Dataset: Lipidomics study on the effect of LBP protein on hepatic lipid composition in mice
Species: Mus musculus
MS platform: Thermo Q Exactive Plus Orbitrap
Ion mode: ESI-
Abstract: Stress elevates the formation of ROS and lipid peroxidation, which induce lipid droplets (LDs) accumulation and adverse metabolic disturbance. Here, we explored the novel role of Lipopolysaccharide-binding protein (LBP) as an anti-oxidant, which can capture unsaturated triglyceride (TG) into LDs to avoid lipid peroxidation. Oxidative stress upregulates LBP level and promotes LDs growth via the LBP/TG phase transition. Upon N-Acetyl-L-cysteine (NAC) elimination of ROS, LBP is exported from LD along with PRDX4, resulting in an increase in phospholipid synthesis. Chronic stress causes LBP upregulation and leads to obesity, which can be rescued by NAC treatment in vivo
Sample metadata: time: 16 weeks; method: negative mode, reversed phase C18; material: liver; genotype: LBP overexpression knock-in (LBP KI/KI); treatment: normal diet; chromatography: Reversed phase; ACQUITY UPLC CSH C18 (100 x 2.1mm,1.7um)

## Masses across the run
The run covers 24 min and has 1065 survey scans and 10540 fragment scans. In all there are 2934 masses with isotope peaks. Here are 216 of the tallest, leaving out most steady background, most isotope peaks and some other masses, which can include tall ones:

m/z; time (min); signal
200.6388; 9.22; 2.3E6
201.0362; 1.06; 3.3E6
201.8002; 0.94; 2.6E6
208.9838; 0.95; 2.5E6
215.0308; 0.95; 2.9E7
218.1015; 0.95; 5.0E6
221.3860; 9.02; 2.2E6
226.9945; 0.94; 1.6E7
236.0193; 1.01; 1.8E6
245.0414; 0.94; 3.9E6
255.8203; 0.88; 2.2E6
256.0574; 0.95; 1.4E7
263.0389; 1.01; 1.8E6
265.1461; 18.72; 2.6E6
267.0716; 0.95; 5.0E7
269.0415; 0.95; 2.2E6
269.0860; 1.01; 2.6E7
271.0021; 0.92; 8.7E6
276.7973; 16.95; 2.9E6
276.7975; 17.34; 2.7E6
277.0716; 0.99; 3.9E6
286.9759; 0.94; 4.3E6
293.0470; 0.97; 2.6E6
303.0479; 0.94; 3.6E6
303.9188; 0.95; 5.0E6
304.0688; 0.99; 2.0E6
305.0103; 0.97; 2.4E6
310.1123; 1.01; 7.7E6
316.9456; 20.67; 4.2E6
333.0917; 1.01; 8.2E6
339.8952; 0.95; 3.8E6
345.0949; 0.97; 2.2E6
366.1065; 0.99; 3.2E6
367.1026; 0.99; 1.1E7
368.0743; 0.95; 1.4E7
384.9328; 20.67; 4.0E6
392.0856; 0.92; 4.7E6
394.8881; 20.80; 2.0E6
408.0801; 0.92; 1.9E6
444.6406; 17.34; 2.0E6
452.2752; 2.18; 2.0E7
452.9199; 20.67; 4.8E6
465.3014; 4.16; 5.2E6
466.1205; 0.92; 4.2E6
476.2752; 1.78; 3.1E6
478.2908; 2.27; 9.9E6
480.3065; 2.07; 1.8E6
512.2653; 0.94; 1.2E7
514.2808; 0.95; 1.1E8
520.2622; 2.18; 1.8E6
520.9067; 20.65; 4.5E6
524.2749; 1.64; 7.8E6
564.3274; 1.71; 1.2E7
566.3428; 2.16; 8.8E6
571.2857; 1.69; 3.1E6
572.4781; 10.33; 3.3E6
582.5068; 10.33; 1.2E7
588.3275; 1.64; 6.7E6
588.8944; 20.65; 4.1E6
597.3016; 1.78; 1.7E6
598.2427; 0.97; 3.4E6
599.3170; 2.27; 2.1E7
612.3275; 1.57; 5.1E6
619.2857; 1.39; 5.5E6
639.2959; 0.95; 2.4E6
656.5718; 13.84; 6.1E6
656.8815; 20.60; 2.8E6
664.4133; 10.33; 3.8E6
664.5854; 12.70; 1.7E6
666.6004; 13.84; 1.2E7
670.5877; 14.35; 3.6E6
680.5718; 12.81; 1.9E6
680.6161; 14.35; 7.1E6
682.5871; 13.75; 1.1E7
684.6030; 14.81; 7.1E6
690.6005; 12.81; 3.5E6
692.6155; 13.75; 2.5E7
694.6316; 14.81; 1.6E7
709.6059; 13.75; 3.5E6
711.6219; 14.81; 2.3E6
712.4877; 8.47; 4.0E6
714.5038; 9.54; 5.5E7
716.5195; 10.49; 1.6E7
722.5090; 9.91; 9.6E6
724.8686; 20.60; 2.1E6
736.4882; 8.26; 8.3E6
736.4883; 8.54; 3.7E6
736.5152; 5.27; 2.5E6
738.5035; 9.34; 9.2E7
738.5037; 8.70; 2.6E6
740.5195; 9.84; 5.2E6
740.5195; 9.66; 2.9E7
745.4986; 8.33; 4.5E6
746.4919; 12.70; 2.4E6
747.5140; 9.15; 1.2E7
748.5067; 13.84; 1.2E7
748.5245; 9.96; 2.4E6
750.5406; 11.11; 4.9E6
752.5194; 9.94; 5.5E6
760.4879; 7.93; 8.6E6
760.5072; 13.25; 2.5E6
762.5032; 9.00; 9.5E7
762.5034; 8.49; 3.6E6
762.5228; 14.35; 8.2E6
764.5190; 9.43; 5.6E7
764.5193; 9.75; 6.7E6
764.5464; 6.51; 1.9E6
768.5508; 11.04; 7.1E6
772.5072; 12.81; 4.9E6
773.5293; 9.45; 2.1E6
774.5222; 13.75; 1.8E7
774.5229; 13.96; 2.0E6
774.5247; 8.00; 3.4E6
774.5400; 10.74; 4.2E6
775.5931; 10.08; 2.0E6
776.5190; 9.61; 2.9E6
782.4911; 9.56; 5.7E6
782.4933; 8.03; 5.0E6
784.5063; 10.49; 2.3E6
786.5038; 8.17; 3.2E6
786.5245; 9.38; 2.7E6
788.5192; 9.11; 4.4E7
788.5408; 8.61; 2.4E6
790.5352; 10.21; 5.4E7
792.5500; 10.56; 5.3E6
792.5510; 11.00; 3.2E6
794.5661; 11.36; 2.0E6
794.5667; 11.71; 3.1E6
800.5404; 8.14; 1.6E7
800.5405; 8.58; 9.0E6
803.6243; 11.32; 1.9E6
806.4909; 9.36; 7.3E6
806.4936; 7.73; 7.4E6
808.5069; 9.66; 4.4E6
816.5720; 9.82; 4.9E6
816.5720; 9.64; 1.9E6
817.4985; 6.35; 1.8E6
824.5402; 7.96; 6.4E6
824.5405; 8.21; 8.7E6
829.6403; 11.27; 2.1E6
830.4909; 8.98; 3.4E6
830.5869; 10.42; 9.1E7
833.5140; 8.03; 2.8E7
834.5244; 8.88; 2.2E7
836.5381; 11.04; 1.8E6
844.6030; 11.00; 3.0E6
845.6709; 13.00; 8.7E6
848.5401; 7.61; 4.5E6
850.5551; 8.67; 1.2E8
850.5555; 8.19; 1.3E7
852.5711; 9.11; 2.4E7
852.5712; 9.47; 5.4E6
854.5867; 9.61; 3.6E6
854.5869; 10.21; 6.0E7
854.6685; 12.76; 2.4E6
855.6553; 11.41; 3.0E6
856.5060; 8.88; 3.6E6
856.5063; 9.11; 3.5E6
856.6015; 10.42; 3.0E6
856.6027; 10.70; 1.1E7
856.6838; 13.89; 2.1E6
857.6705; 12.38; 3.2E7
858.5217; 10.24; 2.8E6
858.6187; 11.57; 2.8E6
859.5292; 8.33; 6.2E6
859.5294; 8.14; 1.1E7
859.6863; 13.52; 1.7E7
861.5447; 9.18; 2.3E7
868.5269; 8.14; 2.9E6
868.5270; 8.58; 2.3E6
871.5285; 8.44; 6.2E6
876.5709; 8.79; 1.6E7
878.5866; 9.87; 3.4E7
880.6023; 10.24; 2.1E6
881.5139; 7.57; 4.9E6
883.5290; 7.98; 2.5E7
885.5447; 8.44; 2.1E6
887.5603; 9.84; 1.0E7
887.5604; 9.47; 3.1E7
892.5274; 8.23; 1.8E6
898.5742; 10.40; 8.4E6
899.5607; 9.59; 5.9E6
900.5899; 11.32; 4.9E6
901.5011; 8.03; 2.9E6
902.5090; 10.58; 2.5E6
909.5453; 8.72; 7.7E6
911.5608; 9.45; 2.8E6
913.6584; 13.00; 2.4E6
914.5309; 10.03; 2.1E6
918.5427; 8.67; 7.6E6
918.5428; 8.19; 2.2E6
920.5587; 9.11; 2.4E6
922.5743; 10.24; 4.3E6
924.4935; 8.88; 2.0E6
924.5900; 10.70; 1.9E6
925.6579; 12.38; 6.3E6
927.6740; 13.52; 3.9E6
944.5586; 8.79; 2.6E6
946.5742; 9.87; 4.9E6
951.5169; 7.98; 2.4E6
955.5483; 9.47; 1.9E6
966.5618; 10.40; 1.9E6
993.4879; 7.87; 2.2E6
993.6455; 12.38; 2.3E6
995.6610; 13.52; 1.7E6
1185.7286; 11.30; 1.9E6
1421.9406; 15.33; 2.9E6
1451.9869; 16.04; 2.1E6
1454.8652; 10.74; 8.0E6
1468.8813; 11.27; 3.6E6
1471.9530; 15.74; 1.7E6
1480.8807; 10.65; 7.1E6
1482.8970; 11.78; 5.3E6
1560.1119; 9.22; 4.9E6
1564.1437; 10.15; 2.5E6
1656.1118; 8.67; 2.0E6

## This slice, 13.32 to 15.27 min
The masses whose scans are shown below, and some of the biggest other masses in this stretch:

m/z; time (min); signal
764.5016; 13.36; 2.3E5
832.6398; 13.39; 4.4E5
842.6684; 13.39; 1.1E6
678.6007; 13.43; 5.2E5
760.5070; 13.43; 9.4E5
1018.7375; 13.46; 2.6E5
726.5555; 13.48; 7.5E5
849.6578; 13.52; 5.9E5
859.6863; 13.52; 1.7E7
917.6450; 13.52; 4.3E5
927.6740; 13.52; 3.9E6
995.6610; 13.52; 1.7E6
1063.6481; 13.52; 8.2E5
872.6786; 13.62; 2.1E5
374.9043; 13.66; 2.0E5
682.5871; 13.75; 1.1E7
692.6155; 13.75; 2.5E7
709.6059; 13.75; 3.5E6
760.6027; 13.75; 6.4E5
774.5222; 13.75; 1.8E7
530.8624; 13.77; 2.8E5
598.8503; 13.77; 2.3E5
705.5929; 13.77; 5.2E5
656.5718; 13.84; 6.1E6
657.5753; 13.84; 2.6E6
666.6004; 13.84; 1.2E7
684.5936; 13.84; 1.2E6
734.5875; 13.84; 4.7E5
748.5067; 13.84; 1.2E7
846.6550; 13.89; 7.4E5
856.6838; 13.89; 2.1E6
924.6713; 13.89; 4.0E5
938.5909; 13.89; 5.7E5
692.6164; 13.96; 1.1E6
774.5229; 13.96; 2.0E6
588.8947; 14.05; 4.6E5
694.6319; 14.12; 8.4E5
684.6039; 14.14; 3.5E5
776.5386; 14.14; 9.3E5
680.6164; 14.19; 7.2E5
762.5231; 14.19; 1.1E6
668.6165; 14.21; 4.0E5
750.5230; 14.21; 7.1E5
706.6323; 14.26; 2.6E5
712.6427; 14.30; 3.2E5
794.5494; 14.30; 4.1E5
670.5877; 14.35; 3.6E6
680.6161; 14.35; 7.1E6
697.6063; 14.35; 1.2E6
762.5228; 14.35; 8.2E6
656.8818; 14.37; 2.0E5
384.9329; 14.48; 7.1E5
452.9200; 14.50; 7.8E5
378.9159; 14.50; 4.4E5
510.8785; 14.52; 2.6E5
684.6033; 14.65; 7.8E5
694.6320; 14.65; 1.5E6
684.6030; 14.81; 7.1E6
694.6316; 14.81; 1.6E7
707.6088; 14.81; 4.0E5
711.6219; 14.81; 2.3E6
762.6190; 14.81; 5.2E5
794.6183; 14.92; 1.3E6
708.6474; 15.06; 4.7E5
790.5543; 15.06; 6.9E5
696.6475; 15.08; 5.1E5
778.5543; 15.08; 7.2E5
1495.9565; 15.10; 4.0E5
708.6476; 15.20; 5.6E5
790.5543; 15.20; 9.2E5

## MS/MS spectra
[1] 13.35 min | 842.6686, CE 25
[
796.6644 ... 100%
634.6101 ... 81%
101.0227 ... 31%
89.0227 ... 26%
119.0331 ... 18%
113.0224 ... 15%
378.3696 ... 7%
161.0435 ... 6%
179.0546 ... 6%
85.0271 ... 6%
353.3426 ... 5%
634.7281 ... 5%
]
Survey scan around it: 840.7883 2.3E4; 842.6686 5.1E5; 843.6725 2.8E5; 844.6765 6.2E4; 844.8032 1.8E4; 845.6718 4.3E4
Ion formula C48H92NO10-; adduct and structure open.

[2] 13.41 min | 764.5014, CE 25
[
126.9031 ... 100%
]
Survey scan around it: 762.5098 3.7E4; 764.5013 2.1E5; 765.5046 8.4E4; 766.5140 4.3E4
Ion formula probably C43H73NO8P-. The selected precursor is its M+2 isotope peak.

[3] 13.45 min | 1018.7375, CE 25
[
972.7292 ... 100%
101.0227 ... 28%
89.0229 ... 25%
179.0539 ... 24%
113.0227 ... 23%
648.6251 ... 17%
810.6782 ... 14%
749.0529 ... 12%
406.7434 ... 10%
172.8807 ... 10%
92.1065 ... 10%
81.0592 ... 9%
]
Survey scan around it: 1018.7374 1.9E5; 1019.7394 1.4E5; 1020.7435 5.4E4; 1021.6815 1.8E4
Ion formula C55H104NO15-; adduct and structure open. Confidence 0.99.
Peaks: 972.7292 C54H102NO13- (CH2O2 lost); 810.6782 C48H92NO8-; 648.6251 C42H82NO3-; 179.0539 C6H11O6-; 113.0227 C5H5O3-; 101.0227 C4H5O3-; 89.0229 C3H5O3-

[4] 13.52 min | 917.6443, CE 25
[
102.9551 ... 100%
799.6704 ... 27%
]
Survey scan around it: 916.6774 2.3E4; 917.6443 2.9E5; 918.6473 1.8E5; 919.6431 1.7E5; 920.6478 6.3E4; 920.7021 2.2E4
Ion formula probably C48H96ClN2NaO8P-. This ion alone may not settle the call. Confidence 0.55.

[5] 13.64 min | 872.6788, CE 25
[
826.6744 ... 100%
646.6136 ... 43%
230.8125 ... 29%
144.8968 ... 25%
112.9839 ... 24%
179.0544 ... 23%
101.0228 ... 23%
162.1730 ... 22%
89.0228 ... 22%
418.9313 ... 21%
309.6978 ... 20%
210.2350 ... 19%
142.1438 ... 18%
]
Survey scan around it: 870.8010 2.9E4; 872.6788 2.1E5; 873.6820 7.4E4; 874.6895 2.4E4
Ion formula C49H94NO11-; adduct and structure open.

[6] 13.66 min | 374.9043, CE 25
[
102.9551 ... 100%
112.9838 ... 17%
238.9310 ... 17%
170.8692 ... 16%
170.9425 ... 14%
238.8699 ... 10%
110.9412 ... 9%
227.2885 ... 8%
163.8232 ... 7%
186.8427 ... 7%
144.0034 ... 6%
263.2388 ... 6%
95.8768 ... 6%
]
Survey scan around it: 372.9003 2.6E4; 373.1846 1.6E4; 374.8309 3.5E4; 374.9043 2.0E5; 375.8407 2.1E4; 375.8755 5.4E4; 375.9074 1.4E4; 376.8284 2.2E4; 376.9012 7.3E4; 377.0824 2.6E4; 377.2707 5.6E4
Reads as salt cluster ion (C5H5O10ClNa5-). Confidence 0.97.

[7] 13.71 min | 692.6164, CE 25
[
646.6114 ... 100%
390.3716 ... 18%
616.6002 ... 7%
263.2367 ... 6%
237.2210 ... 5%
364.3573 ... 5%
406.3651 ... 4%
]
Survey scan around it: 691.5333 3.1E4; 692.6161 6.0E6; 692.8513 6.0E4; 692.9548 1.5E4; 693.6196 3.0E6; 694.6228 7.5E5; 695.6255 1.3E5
Ion formula C43H82NO5-; adduct and structure open. Confidence 1.00.
Peaks: 646.6114 C42H80NO3- (CH2O2 lost); 616.6002 C41H78NO2- (C2H4O3 lost); 406.3651 C26H48NO2-; 390.3716 C26H48NO-; 263.2367 C18H31O-; 237.2210 C16H29O-

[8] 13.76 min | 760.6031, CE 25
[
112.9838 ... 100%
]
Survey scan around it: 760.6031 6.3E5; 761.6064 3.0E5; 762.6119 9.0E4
Comes out with scan 7, and the two masses fit one molecule, C42H81NO3, as [M+HCOO]- there and [M+HCOO+HCOONa]- here. The ion is then C44H83NNaO7-.
Peaks: 112.9838 C2H2NaO4-

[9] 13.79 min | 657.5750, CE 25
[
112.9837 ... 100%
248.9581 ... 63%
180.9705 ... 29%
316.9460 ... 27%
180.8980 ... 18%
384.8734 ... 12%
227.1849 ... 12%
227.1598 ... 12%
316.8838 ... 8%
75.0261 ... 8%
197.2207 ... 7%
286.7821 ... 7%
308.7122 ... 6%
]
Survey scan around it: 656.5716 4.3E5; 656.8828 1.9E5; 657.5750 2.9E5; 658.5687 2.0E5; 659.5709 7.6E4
Reads as inorganic or metal-containing ion. Confidence 0.80.

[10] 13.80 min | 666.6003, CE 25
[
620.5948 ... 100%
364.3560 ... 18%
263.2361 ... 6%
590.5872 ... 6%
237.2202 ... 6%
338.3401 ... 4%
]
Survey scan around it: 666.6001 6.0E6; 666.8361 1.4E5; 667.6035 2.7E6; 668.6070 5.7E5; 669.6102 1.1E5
Ion formula C41H80NO5-; adduct and structure open. Confidence 1.00.
Peaks: 620.5948 C40H78NO3- (CH2O2 lost); 364.3560 C24H46NO-; 338.3401 C22H44NO-; 263.2361 C18H31O-; 237.2202 C16H29O-

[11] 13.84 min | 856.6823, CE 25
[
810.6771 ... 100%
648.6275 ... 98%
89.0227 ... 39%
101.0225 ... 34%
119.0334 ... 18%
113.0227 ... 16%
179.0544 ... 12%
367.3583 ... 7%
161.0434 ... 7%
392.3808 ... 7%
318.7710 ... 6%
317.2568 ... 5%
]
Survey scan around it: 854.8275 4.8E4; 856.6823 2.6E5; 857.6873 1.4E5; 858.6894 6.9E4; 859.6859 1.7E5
Ion formula C49H94NO10-; adduct and structure open. Confidence 0.99.
Peaks: 810.6771 C48H92NO8- (CH2O2 lost); 648.6275 C42H82NO3-; 179.0544 C6H11O6-; 161.0434 C6H9O5-; 119.0334 C4H7O4-; 113.0227 C5H5O3-

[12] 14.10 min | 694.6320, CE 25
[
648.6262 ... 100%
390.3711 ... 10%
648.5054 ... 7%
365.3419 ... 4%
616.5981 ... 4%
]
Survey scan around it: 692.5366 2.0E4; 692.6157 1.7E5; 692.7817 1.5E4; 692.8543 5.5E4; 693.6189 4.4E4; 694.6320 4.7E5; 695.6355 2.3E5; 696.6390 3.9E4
Ion formula C43H84NO5-; adduct and structure open. Confidence 1.00.
Peaks: 648.6262 C42H82NO3- (CH2O2 lost); 616.5981 C41H78NO2- (C2H6O3 lost); 390.3711 C26H48NO-

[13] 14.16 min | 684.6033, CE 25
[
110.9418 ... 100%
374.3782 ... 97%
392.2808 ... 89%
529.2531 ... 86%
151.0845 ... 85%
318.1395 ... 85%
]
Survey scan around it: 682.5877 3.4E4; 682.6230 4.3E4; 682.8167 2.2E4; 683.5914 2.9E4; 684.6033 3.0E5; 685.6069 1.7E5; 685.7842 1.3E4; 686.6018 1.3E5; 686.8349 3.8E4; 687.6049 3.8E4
Ion formula C42H83ClNO3-; adduct and structure open. This ion alone may not settle the call. Much of the strong signal is not assigned to this ion.

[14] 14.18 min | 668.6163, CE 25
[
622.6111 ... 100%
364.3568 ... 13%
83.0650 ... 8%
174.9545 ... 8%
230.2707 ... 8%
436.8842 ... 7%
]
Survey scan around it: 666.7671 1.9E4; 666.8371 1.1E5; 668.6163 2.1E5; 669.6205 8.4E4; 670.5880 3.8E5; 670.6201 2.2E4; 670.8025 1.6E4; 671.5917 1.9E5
Ion formula C41H82NO5-; adduct and structure open. Confidence 0.99.
Peaks: 622.6111 C40H80NO3- (CH2O2 lost); 364.3568 C24H46NO-

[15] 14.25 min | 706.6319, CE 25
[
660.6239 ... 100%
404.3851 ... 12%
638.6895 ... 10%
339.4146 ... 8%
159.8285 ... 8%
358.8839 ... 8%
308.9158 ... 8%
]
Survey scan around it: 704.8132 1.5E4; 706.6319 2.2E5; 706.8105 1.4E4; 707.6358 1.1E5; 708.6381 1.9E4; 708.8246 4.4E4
Ion formula C44H84NO5-; adduct and structure open. Confidence 0.92.
Peaks: 660.6239 C43H82NO3- (CH2O2 lost)

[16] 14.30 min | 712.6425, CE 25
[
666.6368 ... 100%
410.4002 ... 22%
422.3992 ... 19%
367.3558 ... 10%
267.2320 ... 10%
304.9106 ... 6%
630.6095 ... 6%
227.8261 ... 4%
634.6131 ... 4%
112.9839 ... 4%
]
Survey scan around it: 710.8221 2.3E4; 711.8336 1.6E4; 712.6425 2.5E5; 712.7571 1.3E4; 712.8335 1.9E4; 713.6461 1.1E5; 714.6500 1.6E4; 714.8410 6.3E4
Ion formula probably C43H86NO6-. This spectrum alone may not be enough to confirm it. Confidence 0.84.
Peaks: 666.6368 C42H84NO4- (CH2O2 lost); 367.3558 C24H47O2-; 267.2320 C17H31O2-

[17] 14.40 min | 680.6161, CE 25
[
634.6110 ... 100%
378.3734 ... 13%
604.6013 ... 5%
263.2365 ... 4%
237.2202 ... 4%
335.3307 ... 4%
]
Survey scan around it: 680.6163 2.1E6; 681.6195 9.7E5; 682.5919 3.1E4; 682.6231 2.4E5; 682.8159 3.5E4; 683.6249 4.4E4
Ion formula C42H82NO5-; adduct and structure open. Confidence 1.00.
Peaks: 634.6110 C41H80NO3- (CH2O2 lost); 604.6013 C40H78NO2- (C2H4O3 lost); 263.2365 C18H31O-; 237.2202 C16H29O-

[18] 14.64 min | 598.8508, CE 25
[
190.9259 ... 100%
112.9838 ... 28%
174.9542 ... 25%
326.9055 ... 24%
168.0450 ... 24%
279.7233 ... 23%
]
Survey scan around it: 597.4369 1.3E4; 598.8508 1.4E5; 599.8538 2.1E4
Reads as inorganic or metal-containing ion. Confidence 0.80.

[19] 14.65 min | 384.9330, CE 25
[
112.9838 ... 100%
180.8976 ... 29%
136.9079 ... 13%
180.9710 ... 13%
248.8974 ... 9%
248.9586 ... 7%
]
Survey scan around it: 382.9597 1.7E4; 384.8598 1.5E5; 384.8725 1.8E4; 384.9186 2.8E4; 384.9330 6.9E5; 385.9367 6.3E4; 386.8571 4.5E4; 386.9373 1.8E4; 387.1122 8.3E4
Reads as inorganic or metal-containing ion. Confidence 0.80.

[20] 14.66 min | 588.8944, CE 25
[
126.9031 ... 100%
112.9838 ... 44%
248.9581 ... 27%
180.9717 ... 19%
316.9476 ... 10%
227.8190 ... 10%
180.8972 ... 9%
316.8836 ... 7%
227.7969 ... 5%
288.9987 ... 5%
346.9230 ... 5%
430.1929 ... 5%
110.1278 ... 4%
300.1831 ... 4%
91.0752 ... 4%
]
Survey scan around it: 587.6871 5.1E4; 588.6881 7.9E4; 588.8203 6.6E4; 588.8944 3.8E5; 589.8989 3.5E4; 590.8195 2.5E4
Reads as inorganic or metal-containing ion. Confidence 0.80.

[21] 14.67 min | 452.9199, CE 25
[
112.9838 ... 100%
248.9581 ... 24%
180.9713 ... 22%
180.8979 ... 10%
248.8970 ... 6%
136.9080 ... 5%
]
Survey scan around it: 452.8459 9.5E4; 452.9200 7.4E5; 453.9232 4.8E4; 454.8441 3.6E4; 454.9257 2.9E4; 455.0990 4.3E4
Reads as inorganic or metal-containing ion. Confidence 0.80.

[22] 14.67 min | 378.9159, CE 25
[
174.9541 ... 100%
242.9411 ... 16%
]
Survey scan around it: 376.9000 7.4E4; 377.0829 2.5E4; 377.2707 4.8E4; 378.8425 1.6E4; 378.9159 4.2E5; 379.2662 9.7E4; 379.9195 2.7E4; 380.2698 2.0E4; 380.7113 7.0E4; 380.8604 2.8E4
Reads as inorganic or metal-containing ion. Confidence 0.80.

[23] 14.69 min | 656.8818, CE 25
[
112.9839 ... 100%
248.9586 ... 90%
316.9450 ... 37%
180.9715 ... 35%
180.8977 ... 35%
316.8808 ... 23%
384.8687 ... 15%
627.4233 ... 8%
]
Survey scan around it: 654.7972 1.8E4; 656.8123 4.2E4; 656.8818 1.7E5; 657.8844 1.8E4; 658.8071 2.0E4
Reads as inorganic or metal-containing ion. Confidence 0.80.

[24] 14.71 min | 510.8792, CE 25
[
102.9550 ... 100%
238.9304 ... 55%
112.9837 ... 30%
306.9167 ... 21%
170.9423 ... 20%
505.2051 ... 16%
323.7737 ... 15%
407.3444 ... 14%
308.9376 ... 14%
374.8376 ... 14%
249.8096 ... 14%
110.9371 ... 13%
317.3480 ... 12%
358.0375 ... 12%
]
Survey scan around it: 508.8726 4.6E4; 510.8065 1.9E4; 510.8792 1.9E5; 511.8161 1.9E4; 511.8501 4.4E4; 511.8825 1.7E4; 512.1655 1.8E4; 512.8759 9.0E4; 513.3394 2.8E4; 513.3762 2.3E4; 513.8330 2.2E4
Reads as inorganic or metal-containing ion. Confidence 0.80.

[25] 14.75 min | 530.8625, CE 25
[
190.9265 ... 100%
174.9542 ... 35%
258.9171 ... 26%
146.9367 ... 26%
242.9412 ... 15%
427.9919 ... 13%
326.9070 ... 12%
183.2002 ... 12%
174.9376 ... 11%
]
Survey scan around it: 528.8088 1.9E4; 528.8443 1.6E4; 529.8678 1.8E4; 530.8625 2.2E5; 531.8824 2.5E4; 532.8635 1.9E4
Reads as inorganic or metal-containing ion. Confidence 0.80.

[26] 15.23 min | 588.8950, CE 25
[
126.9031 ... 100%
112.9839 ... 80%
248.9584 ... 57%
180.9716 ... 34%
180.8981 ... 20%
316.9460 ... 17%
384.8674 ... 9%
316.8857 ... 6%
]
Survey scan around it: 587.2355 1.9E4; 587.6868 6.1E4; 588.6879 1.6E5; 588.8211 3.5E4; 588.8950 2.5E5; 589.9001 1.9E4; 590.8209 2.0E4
Reads as inorganic or metal-containing ion. Confidence 0.80.

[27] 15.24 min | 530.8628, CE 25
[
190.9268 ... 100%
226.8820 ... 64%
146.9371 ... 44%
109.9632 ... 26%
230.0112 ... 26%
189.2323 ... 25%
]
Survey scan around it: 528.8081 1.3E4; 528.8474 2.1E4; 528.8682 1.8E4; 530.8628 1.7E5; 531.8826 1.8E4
Reads as inorganic or metal-containing ion. Confidence 0.65.

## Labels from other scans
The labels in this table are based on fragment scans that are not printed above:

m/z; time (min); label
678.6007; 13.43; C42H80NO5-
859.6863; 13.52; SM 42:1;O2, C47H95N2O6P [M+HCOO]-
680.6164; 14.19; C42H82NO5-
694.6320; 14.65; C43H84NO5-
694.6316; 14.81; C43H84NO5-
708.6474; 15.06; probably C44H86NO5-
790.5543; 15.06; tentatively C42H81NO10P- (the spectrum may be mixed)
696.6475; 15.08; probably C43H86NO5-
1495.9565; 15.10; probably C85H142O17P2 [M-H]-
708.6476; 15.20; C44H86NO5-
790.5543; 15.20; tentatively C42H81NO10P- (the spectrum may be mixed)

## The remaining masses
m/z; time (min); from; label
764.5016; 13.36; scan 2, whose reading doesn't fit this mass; no label
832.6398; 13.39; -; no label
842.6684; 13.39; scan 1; probably C48H92NO10-
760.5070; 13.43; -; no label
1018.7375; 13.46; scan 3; C55H104NO15-
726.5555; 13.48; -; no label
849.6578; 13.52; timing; probably [M+Cl]- of the molecule that gives 859.6863 (SM 42:1;O2)
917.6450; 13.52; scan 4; tentatively C48H96ClN2NaO8P-
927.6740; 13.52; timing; probably [M+HCOO+HCOONa]- of the molecule that gives 859.6863 (SM 42:1;O2)
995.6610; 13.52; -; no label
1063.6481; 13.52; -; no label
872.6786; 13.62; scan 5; probably C49H94NO11-
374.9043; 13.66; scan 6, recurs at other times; probably a salt cluster ion (perhaps background, or a peak's tail)
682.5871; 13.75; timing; probably [M+Cl]- of the molecule that gives 692.6155 (C42H81NO3)
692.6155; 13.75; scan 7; C43H82NO5-, which with 682.5871, 709.6059 and 760.6027 fits [M+HCOO]- of C42H81NO3
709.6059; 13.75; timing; probably [M+NO3]- of the molecule that gives 692.6155 (C42H81NO3)
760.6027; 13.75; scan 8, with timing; probably [M+HCOO+HCOONa]- of the molecule that gives 692.6155 (C42H81NO3)
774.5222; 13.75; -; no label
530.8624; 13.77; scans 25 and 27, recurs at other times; probably an inorganic or metal-containing ion (perhaps background, or a peak's tail)
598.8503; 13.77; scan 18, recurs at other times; probably an inorganic or metal-containing ion (perhaps background, or a peak's tail)
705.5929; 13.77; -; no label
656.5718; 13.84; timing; probably [M+Cl]- of the molecule that gives 666.6004 (C40H79NO3)
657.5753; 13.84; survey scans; probably an isotope peak of 656.5718
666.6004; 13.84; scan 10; C41H80NO5-, which with 656.5718 and 734.5875 fits [M+HCOO]- of C40H79NO3
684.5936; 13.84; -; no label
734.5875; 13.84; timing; probably [M+HCOO+HCOONa]- of the molecule that gives 666.6004 (C40H79NO3)
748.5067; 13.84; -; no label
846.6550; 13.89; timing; probably [M+Cl]- of the molecule that gives 856.6838 (C48H93NO8)
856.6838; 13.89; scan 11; C49H94NO10-, which with 846.6550 and 924.6713 fits [M+HCOO]- of C48H93NO8
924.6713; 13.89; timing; probably [M+HCOO+HCOONa]- of the molecule that gives 856.6838 (C48H93NO8)
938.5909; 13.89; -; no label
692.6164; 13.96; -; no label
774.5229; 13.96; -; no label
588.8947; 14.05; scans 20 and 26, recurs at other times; probably an inorganic or metal-containing ion (perhaps background, or a peak's tail)
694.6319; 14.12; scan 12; C43H84NO5-
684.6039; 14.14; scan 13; probably C42H83ClNO3- (the spectrum may be mixed)
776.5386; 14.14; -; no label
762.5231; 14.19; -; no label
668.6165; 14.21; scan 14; C41H82NO5-
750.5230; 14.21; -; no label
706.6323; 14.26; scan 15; C44H84NO5-
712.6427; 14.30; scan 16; tentatively C43H86NO6-
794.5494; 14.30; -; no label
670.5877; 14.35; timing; probably [M+Cl]- of the molecule that gives 680.6161 (C41H81NO3)
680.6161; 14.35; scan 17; C42H82NO5-, which with 670.5877 and 697.6063 fits [M+HCOO]- of C41H81NO3
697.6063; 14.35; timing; probably [M+NO3]- of the molecule that gives 680.6161 (C41H81NO3)
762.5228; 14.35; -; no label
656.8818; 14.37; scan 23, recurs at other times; probably an inorganic or metal-containing ion (perhaps background, or a peak's tail)
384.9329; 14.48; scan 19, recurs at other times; probably an inorganic or metal-containing ion (perhaps background, or a peak's tail)
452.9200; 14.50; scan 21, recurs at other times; probably an inorganic or metal-containing ion (perhaps background, or a peak's tail)
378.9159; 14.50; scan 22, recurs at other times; probably an inorganic or metal-containing ion (perhaps background, or a peak's tail)
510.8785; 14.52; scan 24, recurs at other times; probably an inorganic or metal-containing ion (perhaps background, or a peak's tail)
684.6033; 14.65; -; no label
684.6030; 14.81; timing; probably [M+Cl]- of the molecule that gives 694.6316 (C42H83NO3)
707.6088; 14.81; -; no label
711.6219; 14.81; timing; probably [M+NO3]- of the molecule that gives 694.6316 (C42H83NO3)
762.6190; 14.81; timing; probably [M+HCOO+HCOONa]- of the molecule that gives 694.6316 (C42H83NO3)
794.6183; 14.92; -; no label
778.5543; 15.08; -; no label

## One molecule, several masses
- At 13.52 min, 3 masses probably come from one molecule, SM 42:1;O2 (C47H95N2O6P): 859.6863 [M+HCOO]-, 849.6578 [M+Cl]- and 927.6740 [M+HCOO+HCOONa]-.
- At 13.75 min, 4 masses probably come from one molecule, C42H81NO3: 692.6155 [M+HCOO]-, 682.5871 [M+Cl]-, 709.6059 [M+NO3]- and 760.6027 [M+HCOO+HCOONa]-.
- At 13.84 min, 3 masses probably come from one molecule, C40H79NO3: 666.6004 [M+HCOO]-, 656.5718 [M+Cl]- and 734.5875 [M+HCOO+HCOONa]-.
- At 13.89 min, 3 masses probably come from one molecule, C48H93NO8: 856.6838 [M+HCOO]-, 846.6550 [M+Cl]- and 924.6713 [M+HCOO+HCOONa]-.
- At 14.35 min, 3 masses probably come from one molecule, C41H81NO3: 680.6161 [M+HCOO]-, 670.5877 [M+Cl]- and 697.6063 [M+NO3]-.
- At 14.81 min, 4 masses probably come from one molecule, C42H83NO3: 694.6316 [M+HCOO]-, 684.6030 [M+Cl]-, 711.6219 [M+NO3]- and 762.6190 [M+HCOO+HCOONa]-.